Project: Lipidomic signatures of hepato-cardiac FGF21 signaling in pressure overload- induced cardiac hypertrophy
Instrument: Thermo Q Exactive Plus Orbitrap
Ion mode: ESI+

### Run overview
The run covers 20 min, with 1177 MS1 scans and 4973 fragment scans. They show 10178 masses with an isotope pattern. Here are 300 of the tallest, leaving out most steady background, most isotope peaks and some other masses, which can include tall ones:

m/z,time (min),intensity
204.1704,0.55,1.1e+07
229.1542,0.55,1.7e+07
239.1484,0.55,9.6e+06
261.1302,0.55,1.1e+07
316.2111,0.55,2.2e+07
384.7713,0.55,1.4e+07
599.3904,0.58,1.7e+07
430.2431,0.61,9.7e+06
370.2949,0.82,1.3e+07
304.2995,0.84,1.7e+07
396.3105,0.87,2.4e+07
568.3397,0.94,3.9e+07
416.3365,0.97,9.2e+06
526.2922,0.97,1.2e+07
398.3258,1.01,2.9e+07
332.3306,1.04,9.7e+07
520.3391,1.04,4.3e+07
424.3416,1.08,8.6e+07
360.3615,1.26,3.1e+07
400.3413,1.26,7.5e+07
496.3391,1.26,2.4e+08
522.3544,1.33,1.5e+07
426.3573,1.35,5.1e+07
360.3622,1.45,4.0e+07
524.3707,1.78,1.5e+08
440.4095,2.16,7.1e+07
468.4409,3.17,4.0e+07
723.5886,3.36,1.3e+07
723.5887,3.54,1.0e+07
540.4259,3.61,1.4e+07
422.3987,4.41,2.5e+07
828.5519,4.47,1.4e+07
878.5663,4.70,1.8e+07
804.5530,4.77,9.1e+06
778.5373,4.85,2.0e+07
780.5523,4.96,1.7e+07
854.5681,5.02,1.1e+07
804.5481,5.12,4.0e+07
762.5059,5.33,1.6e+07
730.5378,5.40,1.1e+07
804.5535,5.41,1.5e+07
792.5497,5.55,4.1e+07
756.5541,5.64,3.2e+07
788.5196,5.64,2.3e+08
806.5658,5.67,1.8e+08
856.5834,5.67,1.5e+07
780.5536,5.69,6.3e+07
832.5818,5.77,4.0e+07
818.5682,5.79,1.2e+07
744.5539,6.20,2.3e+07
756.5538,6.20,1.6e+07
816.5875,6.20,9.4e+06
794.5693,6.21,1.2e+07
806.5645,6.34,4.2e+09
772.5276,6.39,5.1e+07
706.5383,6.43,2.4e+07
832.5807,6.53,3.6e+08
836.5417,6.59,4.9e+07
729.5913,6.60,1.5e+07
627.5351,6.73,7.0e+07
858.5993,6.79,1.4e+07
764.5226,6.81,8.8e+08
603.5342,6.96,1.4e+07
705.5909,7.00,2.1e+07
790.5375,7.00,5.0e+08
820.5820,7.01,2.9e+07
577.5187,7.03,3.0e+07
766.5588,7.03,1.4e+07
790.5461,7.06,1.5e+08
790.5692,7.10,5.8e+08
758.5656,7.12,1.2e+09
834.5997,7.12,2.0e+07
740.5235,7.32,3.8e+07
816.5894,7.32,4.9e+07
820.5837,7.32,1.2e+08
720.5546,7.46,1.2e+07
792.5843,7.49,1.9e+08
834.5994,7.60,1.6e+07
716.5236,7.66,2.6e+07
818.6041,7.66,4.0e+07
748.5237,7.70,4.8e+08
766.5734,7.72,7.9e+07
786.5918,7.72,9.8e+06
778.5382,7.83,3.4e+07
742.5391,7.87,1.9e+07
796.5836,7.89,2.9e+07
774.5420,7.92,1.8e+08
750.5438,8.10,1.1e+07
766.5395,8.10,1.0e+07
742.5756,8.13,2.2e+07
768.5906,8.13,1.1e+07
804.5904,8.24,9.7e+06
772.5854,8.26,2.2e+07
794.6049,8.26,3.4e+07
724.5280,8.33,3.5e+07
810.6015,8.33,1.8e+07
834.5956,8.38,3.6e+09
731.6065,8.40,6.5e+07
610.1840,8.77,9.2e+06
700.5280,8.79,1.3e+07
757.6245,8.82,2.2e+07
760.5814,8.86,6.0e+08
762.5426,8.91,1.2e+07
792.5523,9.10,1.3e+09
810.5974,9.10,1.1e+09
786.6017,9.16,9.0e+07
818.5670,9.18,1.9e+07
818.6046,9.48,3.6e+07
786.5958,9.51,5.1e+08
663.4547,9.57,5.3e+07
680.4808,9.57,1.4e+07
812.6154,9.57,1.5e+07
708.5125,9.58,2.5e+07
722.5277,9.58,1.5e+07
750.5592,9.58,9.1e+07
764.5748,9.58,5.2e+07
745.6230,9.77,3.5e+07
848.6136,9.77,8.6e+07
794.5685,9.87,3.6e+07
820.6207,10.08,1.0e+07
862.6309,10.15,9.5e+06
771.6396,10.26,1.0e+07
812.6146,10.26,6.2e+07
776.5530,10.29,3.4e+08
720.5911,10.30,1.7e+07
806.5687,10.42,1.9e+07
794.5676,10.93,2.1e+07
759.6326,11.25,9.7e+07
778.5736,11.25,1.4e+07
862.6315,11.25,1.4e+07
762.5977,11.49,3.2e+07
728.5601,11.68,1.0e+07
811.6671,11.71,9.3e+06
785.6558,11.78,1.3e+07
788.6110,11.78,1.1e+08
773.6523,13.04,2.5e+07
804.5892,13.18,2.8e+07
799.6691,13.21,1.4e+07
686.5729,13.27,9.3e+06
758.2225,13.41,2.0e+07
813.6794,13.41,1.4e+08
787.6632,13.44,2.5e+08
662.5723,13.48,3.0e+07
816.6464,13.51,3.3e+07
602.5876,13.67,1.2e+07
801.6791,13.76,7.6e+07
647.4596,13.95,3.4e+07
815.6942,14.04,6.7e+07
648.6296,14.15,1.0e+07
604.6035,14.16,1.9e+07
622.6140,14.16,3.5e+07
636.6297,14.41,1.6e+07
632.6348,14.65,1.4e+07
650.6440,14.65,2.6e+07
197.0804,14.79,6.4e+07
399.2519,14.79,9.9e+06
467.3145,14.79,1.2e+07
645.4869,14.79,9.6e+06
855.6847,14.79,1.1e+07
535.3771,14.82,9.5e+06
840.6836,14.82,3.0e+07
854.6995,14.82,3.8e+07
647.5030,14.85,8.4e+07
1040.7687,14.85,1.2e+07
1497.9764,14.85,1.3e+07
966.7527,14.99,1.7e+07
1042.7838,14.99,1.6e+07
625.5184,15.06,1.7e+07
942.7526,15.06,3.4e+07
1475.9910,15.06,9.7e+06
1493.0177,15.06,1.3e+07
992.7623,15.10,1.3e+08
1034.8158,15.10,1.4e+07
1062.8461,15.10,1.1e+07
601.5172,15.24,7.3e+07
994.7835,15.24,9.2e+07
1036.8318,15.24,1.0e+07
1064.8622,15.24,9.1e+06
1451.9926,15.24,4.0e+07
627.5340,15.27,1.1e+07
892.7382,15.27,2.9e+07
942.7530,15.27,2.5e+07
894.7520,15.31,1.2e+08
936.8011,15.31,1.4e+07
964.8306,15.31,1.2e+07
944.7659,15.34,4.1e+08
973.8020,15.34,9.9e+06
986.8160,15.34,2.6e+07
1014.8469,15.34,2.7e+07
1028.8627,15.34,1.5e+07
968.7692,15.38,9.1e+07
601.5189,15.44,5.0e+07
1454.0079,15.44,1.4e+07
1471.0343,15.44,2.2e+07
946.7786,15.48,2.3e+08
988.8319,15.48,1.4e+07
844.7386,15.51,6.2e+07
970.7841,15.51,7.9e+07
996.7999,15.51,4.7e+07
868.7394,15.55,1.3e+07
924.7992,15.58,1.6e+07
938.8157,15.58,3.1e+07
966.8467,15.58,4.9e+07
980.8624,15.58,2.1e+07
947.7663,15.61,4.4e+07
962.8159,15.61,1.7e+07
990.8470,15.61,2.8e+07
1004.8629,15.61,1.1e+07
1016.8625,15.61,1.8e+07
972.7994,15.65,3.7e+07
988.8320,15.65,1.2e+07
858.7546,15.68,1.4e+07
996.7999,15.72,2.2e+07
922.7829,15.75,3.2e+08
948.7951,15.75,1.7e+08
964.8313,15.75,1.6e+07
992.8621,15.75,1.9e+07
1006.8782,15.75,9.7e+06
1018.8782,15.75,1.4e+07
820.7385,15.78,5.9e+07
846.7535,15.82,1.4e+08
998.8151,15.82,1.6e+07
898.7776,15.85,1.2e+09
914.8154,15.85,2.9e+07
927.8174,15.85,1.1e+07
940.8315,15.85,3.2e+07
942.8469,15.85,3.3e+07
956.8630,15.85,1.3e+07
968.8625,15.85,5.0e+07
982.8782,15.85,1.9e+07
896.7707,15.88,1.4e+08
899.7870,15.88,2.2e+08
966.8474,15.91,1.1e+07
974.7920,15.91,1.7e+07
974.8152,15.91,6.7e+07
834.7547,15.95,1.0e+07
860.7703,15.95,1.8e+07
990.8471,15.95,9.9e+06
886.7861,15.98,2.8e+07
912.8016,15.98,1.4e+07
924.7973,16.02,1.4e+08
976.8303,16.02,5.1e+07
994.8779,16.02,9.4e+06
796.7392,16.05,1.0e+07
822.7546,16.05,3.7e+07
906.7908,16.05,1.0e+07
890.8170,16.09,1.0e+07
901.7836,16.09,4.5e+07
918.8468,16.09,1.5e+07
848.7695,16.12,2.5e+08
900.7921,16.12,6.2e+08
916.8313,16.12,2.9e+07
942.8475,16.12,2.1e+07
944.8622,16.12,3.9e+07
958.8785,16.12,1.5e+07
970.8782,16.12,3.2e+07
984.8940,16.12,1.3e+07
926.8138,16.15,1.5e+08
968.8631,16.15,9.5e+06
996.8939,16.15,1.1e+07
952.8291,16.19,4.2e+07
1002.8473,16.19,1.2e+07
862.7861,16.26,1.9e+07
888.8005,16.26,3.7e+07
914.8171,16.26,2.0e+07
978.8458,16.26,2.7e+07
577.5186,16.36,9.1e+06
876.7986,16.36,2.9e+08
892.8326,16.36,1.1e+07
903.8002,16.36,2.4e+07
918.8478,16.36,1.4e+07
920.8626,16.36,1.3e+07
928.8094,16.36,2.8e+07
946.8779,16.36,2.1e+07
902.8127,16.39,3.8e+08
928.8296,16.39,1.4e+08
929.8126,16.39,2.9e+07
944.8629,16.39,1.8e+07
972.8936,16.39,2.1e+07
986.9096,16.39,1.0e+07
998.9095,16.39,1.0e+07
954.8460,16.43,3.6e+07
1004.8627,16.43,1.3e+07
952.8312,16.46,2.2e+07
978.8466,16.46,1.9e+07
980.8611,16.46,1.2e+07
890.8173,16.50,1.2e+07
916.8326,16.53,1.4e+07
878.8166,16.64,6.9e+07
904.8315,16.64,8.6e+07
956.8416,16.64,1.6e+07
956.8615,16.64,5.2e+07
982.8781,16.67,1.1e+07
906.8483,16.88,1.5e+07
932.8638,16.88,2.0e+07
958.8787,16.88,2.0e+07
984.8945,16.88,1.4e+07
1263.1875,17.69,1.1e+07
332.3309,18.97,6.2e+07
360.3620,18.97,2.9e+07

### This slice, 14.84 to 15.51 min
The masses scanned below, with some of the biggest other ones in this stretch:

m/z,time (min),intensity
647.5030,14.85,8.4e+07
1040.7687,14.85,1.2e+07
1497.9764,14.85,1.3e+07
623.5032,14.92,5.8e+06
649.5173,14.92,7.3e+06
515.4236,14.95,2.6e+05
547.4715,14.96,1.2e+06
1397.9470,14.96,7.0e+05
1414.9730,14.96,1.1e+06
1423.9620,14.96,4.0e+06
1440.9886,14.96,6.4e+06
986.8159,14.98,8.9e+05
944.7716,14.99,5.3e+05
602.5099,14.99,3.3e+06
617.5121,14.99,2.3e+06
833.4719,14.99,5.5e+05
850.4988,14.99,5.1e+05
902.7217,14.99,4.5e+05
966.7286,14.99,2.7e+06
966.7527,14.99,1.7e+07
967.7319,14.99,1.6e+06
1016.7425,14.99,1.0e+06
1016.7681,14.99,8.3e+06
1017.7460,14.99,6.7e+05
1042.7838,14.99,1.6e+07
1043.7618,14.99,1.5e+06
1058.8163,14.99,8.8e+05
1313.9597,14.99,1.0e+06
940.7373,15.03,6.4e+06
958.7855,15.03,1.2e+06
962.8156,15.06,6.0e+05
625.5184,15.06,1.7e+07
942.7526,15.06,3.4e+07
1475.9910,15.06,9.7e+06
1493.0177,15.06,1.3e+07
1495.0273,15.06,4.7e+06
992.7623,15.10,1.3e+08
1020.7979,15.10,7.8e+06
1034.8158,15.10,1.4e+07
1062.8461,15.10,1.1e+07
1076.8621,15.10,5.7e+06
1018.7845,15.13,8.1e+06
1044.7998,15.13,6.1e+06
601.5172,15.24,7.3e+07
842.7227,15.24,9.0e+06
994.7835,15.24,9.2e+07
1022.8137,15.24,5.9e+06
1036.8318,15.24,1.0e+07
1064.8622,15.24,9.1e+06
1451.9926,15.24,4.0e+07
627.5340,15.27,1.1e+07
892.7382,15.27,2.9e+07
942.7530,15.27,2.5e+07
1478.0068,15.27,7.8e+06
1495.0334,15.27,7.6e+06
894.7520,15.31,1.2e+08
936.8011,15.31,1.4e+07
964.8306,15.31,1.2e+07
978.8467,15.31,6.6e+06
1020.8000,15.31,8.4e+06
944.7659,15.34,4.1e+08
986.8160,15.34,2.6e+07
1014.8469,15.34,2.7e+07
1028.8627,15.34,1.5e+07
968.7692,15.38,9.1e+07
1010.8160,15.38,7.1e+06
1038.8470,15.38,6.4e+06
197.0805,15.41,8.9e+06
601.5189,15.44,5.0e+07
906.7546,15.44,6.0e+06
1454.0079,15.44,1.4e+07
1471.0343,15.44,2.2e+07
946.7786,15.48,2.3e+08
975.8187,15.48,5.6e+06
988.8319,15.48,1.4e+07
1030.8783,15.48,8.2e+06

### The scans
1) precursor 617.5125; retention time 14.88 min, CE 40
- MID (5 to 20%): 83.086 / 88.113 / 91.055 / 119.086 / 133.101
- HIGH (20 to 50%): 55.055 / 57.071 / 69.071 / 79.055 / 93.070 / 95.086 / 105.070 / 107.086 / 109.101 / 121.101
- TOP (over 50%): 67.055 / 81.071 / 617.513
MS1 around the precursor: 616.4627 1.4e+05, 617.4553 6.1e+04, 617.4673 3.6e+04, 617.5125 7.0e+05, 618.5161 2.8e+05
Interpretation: Best ion formula, uncertain: C39H69O5+. (p = 0.70).
Assigned peaks:
  617.513 = precursor
  133.101 = C10H13+
  121.101 = C9H13+
  119.086 = C9H11+
  109.101 = C8H13+
  107.086 = C8H11+
  105.070 = C8H9+
  95.086 = C7H11+
  93.070 = C7H9+
  91.055 = C7H7+
  83.086 = C6H11+
  81.071 = C6H9+
  79.055 = C6H7+
  69.071 = C5H9+
  67.055 = C5H7+
  57.071 = C4H9+
  55.055 = C4H7+

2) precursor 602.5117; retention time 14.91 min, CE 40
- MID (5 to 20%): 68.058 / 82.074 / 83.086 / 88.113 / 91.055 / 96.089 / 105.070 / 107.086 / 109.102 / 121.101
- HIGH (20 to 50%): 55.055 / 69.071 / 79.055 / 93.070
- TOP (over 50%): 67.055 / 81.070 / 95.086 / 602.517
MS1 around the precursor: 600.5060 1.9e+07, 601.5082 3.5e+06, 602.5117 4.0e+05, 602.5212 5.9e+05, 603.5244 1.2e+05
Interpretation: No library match. Candidate ion formulas, none certain: C38H68NO4+ 0.45. Low-mass fragments fit 121.101 C9H13+, 109.102 C8H13+, 107.086 C8H11+, 105.070 C8H9+, 95.086 C7H11+, 93.070 C7H9+, 91.055 C7H7+, 88.113 C5H14N+, 83.086 C6H11+, 81.070 C6H9+, 79.055 C6H7+, 69.071 C5H9+, 67.055 C5H7+, 55.055 C4H7+. The spectrum may be mixed.

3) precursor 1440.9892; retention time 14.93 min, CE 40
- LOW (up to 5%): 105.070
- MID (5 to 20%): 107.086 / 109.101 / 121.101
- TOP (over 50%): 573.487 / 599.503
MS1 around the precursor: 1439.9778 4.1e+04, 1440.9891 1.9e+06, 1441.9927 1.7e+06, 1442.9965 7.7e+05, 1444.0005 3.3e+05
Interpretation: Best ion formula, uncertain: C79H144NO17P2+. Much of the strong signal is not assigned to this ion.

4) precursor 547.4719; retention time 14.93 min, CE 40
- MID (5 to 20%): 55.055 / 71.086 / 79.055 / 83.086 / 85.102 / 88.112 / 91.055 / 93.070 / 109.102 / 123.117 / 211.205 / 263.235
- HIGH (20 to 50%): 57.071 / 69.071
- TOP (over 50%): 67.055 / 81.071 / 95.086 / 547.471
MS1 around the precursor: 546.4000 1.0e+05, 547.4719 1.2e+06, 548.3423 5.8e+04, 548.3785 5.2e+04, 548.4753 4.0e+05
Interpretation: Ion C35H63O4+, likely [M+H-H2O]+ of C35H64O5; structure open. (p = 0.92).
Assigned peaks:
  547.471 = precursor
  211.205 = C14H27O+
  123.117 = C9H15+
  109.102 = C8H13+
  95.086 = C7H11+
  93.070 = C7H9+
  91.055 = C7H7+
  85.102 = C6H13+
  83.086 = C6H11+
  81.071 = C6H9+
  79.055 = C6H7+
  71.086 = C5H11+
  69.071 = C5H9+
  67.055 = C5H7+
  57.071 = C4H9+
  55.055 = C4H7+

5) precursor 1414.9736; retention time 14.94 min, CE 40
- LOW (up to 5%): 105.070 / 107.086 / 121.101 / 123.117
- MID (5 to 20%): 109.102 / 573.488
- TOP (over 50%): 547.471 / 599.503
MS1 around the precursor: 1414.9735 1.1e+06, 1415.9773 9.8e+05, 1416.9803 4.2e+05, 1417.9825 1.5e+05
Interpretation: Best ion formula, uncertain: C77H142NO17P2+. Much of the strong signal is not assigned to this ion.

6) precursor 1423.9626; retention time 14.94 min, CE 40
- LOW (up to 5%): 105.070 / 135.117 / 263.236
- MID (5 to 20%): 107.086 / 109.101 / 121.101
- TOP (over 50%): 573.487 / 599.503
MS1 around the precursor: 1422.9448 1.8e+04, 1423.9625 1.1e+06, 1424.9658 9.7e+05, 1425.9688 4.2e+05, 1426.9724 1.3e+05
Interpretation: Composition C79H141O17P2+; not identified further. Much of the strong signal is not assigned to this ion.

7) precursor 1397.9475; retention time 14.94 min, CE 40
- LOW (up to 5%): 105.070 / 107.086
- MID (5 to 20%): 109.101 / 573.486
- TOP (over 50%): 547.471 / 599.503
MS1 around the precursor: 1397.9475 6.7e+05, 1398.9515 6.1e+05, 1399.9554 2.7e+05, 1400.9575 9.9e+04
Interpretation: Composition C77H139O17P2+; not identified further. Much of the strong signal is not assigned to this ion.

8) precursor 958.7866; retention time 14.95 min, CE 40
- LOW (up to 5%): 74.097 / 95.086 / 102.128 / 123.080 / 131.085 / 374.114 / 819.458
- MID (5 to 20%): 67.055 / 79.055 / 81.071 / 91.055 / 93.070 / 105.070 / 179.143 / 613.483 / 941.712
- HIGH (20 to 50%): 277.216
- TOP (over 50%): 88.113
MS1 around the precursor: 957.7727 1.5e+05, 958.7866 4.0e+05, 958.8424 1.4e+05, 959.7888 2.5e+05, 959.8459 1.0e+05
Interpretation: Best ion formula, uncertain: C62H104NO6+. (p = 0.77). Likely class: Glycerolipids.
Assigned peaks:
  613.483 = C39H65O5+
  277.216 = C18H29O2+
  179.143 = C12H19O+
  131.085 = C10H11+
  123.080 = C8H11O+
  105.070 = C8H9+
  95.086 = C7H11+
  93.070 = C7H9+
  91.055 = C7H7+
  81.071 = C6H9+
  79.055 = C6H7+
  67.055 = C5H7+

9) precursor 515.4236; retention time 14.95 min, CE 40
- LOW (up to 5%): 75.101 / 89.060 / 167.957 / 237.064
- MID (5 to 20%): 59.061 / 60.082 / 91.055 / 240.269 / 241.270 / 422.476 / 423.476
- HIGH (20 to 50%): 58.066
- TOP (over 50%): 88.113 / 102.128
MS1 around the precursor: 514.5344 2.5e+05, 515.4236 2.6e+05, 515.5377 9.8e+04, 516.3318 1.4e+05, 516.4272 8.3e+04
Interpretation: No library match. Candidate ion formulas, none certain: C29H59N2O3S+ 0.39. Low-mass fragments fit 102.128 C6H16N+, 91.055 C7H7+, 88.113 C5H14N+, 60.082 C3H10N+, 59.061 C2H7N2+, 58.066 C3H8N+.

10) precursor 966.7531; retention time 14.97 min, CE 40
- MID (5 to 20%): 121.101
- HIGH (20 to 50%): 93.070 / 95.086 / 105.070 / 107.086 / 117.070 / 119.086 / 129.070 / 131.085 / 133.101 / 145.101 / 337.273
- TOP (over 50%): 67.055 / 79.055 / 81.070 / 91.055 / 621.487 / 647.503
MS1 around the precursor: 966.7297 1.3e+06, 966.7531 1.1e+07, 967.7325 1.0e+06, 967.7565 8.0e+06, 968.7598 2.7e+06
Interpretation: triacylglycerol; TG 60:13; C63H96O6; [M+NH4]+.
Assigned peaks:
  647.503 = C43H67O4+
  621.487 = C41H65O4+
  337.273 = C21H37O3+
  145.101 = C11H13+
  133.101 = C10H13+
  131.085 = C10H11+
  129.070 = C10H9+
  121.101 = C9H13+
  119.086 = C9H11+
  117.070 = C9H9+
  107.086 = C8H11+
  105.070 = C8H9+
  95.086 = C7H11+
  93.070 = C7H9+
  91.055 = C7H7+
  81.070 = C6H9+
  79.055 = C6H7+
  67.055 = C5H7+

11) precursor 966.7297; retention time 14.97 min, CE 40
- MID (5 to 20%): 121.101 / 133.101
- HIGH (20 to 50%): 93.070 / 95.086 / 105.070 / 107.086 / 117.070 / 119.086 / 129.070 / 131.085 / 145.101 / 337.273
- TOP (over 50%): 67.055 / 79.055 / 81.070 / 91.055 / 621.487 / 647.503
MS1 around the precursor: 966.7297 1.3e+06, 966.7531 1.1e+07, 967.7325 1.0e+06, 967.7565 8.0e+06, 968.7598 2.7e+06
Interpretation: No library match. No formula scored well. Low-mass fragments fit 145.101 C11H13+, 133.101 C10H13+, 131.085 C10H11+, 129.070 C10H9+, 121.101 C9H13+, 119.086 C9H11+, 117.070 C9H9+, 107.086 C8H11+, 105.070 C8H9+, 95.086 C7H11+, 93.070 C7H9+, 91.055 C7H7+, 81.070 C6H9+, 79.055 C6H7+, 67.055 C5H7+. The spectrum may be mixed.

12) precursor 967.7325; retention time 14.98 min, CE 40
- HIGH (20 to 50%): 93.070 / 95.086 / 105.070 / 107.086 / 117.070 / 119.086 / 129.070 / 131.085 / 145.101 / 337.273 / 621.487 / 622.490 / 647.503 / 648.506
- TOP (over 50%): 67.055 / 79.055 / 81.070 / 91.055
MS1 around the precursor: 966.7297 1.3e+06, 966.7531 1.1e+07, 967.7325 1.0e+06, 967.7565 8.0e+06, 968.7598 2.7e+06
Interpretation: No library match. No formula scored well. Low-mass fragments fit 145.101 C11H13+, 131.085 C10H11+, 129.070 C10H9+, 119.086 C9H11+, 117.070 C9H9+, 107.086 C8H11+, 105.070 C8H9+, 95.086 C7H11+, 93.070 C7H9+, 91.055 C7H7+, 81.070 C6H9+, 79.055 C6H7+, 67.055 C5H7+. The spectrum may be mixed.

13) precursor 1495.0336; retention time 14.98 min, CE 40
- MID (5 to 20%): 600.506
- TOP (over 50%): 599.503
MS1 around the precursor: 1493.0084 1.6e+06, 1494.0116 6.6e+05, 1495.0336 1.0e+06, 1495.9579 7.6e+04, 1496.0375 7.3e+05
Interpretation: Best ion formula, uncertain: C83H148NO17P2+. The selected precursor is its M+2 isotope peak.

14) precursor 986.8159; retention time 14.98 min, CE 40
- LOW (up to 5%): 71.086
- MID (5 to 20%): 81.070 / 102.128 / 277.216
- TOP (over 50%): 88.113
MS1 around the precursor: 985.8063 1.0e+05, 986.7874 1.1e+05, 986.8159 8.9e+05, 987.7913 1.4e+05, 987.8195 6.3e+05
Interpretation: Best ion formula, uncertain: C64H108NO6+. A better scan would help confirm this. (p = 0.72).
Assigned peaks:
  277.216 = C18H29O2+
  81.070 = C6H9+
  71.086 = C5H11+

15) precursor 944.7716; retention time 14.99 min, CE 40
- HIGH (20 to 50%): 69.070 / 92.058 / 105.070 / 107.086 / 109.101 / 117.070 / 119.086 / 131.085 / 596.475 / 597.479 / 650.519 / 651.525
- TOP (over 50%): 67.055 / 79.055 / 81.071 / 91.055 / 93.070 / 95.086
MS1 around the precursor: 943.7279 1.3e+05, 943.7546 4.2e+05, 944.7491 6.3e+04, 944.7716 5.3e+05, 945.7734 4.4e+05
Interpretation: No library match. No formula scored well. Low-mass fragments fit 131.085 C10H11+, 119.086 C9H11+, 117.070 C9H9+, 109.101 C8H13+, 107.086 C8H11+, 105.070 C8H9+, 95.086 C7H11+, 93.070 C7H9+, 91.055 C7H7+, 81.071 C6H9+, 79.055 C6H7+, 69.070 C5H9+, 67.055 C5H7+.

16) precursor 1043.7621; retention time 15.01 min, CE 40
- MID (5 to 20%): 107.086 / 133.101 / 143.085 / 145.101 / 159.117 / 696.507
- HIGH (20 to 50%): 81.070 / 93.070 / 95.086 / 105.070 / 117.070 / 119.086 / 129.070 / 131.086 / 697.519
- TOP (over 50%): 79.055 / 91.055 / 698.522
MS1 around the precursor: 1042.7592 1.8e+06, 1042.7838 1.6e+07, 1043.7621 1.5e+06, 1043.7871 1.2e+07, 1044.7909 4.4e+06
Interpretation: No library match. No formula scored well. Low-mass fragments fit 159.117 C12H15+, 145.101 C11H13+, 143.085 C11H11+, 133.101 C10H13+, 131.086 C10H11+, 129.070 C10H9+, 119.086 C9H11+, 117.070 C9H9+, 107.086 C8H11+, 105.070 C8H9+, 95.086 C7H11+, 93.070 C7H9+, 91.055 C7H7+, 81.070 C6H9+, 79.055 C6H7+. The spectrum may be mixed.

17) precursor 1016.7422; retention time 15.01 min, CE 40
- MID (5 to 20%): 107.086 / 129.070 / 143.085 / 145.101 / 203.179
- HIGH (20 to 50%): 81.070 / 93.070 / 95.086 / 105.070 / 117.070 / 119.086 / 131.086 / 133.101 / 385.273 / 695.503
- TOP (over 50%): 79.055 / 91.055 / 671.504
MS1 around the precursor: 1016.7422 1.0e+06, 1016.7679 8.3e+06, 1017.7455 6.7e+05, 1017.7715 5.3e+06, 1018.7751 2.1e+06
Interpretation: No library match. No formula scored well. Low-mass fragments fit 145.101 C11H13+, 143.085 C11H11+, 133.101 C10H13+, 131.086 C10H11+, 129.070 C10H9+, 119.086 C9H11+, 117.070 C9H9+, 107.086 C8H11+, 105.070 C8H9+, 95.086 C7H11+, 93.070 C7H9+, 91.055 C7H7+, 81.070 C6H9+, 79.055 C6H7+. The spectrum may be mixed.

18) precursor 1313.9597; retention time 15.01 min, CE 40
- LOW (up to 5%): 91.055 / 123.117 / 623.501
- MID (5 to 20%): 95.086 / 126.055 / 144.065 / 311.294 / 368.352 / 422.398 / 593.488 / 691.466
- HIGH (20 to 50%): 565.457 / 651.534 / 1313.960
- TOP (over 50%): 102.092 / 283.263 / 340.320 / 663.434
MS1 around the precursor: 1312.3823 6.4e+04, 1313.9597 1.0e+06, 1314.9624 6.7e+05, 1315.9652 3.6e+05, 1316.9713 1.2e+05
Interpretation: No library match. No formula scored well. Low-mass fragments fit 144.065 C6H10NO3+, 95.086 C7H11+.

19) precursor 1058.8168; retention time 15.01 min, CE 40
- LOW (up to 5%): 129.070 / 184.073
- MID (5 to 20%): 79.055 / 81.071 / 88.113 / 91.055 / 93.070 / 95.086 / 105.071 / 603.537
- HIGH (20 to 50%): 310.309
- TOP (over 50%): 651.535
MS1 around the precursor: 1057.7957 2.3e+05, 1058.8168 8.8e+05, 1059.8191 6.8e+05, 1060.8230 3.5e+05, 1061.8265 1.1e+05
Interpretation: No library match. No formula scored well. Low-mass fragments fit 105.071 C8H9+, 95.086 C7H11+, 93.070 C7H9+, 91.055 C7H7+, 88.113 C5H14N+, 81.071 C6H9+, 79.055 C6H7+.

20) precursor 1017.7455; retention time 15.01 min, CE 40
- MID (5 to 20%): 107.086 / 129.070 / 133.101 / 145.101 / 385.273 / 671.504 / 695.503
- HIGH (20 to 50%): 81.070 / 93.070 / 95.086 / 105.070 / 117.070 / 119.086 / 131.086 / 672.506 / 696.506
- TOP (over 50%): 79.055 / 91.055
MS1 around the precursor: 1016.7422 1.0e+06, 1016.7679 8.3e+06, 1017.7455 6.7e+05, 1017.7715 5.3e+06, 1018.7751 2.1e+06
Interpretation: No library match. No formula scored well. Low-mass fragments fit 145.101 C11H13+, 133.101 C10H13+, 131.086 C10H11+, 129.070 C10H9+, 119.086 C9H11+, 117.070 C9H9+, 107.086 C8H11+, 105.070 C8H9+, 95.086 C7H11+, 93.070 C7H9+, 91.055 C7H7+, 81.070 C6H9+, 79.055 C6H7+. The spectrum may be mixed.

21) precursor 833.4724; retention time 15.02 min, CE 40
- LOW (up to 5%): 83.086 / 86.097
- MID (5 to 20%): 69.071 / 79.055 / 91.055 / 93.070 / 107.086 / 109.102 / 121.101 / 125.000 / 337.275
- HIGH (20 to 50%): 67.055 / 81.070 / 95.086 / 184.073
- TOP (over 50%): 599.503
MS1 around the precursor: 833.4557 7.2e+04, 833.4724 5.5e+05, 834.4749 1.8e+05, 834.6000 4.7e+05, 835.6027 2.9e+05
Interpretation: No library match. No formula scored well. Low-mass fragments fit 121.101 C9H13+, 109.102 C8H13+, 107.086 C8H11+, 95.086 C7H11+, 93.070 C7H9+, 91.055 C7H7+, 81.070 C6H9+, 79.055 C6H7+, 69.071 C5H9+, 67.055 C5H7+.

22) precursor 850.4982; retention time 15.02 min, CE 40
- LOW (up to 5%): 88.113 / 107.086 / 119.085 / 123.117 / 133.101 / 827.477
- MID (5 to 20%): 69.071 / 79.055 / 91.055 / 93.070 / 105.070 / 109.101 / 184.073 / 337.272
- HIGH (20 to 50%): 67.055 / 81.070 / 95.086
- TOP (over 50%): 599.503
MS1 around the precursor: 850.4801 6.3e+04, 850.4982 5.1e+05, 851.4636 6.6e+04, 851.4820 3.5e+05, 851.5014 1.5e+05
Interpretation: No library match. No formula scored well. Low-mass fragments fit 109.101 C8H13+, 105.070 C8H9+, 95.086 C7H11+, 93.070 C7H9+, 91.055 C7H7+, 81.070 C6H9+, 79.055 C6H7+, 69.071 C5H9+, 67.055 C5H7+.

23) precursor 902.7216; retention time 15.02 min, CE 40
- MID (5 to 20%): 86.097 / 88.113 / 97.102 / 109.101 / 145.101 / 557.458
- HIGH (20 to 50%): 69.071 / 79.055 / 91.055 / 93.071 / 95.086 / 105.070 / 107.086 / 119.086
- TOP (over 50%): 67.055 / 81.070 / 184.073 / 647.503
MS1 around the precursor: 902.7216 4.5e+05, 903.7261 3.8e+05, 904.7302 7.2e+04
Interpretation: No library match. No formula scored well. Low-mass fragments fit 145.101 C11H13+, 119.086 C9H11+, 109.101 C8H13+, 107.086 C8H11+, 105.070 C8H9+, 97.102 C7H13+, 95.086 C7H11+, 93.071 C7H9+, 91.055 C7H7+, 88.113 C5H14N+, 86.097 C5H12N+, 81.070 C6H9+, 79.055 C6H7+, 69.071 C5H9+, 67.055 C5H7+.

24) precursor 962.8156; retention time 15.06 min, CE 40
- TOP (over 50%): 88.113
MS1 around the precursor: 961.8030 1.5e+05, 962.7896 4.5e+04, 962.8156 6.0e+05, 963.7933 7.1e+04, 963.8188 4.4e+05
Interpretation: Best ion formula, uncertain: C62H108NO6+. (p = 0.79)

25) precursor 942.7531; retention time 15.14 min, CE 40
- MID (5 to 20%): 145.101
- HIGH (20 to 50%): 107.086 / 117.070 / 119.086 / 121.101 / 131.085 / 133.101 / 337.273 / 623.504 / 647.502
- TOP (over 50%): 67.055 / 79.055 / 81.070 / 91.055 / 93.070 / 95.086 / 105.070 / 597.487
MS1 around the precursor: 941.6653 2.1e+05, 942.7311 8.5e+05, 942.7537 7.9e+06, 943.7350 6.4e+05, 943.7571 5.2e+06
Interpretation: [M+NH4]+ of TG 58:11, C61H96O6 (rule-based lipid annotation).
Assigned peaks:
  647.502 = C43H67O4+
  623.504 = C41H67O4+
  597.487 = C39H65O4+
  337.273 = C21H37O3+
  145.101 = C11H13+
  133.101 = C10H13+
  131.085 = C10H11+
  121.101 = C9H13+
  119.086 = C9H11+
  117.070 = C9H9+
  107.086 = C8H11+
  105.070 = C8H9+
  95.086 = C7H11+
  93.070 = C7H9+
  91.055 = C7H7+
  81.070 = C6H9+
  79.055 = C6H7+
  67.055 = C5H7+

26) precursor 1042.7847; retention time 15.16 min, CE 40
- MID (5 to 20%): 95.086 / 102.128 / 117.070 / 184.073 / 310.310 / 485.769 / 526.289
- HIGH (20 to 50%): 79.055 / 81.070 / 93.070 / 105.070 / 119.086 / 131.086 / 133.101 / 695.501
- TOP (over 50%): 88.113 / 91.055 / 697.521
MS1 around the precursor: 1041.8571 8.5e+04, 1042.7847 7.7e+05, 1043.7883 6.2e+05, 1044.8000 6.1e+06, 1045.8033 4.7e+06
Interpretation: Best ion formula, uncertain: C69H104NO6+. A better scan would help confirm this. (p = 0.85).
Assigned peaks:
  697.521 = C47H69O4+
  310.310 = C20H40NO+
  133.101 = C10H13+
  131.086 = C10H11+
  119.086 = C9H11+
  117.070 = C9H9+
  105.070 = C8H9+
  95.086 = C7H11+
  93.070 = C7H9+
  91.055 = C7H7+
  81.070 = C6H9+
  79.055 = C6H7+

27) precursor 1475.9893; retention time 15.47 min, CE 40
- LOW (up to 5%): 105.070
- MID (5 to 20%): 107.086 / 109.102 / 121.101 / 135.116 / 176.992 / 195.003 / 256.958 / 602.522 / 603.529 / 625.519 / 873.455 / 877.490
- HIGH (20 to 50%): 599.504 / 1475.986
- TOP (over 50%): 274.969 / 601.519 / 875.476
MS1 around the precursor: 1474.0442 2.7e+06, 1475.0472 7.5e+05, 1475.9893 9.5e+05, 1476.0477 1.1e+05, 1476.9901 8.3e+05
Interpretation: Ion C81H146NaO17P2+, likely [M+Na]+ of C81H146O17P2; structure open. Much of the strong signal is not assigned to this ion.

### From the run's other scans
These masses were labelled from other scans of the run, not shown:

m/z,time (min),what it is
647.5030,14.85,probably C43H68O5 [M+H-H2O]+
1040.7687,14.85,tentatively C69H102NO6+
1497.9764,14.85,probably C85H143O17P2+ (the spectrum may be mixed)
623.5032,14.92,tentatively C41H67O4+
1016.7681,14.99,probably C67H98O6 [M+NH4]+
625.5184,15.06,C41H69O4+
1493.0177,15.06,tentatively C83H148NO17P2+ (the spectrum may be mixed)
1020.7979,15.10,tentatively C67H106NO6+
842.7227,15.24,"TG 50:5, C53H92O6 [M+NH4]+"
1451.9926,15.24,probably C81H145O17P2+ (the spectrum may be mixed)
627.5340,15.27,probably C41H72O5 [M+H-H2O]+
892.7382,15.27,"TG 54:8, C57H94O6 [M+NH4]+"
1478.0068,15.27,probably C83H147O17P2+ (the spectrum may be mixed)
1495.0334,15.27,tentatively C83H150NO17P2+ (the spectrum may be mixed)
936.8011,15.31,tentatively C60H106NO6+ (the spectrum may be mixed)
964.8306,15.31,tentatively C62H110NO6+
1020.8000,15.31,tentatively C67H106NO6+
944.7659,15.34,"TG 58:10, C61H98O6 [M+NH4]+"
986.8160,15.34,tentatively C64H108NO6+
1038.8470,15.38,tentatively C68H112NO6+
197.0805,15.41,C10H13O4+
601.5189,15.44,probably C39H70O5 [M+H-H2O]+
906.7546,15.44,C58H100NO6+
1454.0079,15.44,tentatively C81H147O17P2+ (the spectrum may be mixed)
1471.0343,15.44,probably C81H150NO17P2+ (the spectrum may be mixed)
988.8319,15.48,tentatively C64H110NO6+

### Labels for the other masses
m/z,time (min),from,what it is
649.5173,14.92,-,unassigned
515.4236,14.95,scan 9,unassigned
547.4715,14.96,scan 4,probably C35H64O5 [M+H-H2O]+
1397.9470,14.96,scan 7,probably C77H139O17P2+ (the spectrum may be mixed)
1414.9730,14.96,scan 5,tentatively C77H142NO17P2+ (the spectrum may be mixed)
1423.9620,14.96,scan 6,probably C79H141O17P2+ (the spectrum may be mixed)
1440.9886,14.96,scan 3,tentatively C79H144NO17P2+ (the spectrum may be mixed)
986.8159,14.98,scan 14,tentatively C64H108NO6+
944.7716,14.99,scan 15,unassigned
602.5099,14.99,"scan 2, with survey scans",probably an isotope peak of 599.5030
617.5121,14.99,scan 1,tentatively C39H69O5+
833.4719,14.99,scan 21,unassigned
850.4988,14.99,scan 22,unassigned
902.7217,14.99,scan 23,unassigned
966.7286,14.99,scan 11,unassigned
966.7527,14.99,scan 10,"TG 60:13, C63H96O6 [M+NH4]+"
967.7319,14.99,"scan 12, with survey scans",probably an isotope peak of 966.7286
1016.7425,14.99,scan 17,unassigned
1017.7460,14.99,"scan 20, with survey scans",probably an isotope peak of 1016.7425
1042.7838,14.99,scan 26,tentatively C69H104NO6+
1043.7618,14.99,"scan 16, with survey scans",probably an isotope peak of 1042.7585
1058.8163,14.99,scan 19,unassigned
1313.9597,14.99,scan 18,unassigned
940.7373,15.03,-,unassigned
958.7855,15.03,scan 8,tentatively C62H104NO6+
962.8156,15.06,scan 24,tentatively C62H108NO6+
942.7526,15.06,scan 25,"TG 58:11, C61H96O6 [M+NH4]+"
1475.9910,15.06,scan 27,probably C81H146O17P2 [M+Na]+ (the spectrum may be mixed)
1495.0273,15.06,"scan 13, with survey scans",probably an isotope peak of 1493.0177
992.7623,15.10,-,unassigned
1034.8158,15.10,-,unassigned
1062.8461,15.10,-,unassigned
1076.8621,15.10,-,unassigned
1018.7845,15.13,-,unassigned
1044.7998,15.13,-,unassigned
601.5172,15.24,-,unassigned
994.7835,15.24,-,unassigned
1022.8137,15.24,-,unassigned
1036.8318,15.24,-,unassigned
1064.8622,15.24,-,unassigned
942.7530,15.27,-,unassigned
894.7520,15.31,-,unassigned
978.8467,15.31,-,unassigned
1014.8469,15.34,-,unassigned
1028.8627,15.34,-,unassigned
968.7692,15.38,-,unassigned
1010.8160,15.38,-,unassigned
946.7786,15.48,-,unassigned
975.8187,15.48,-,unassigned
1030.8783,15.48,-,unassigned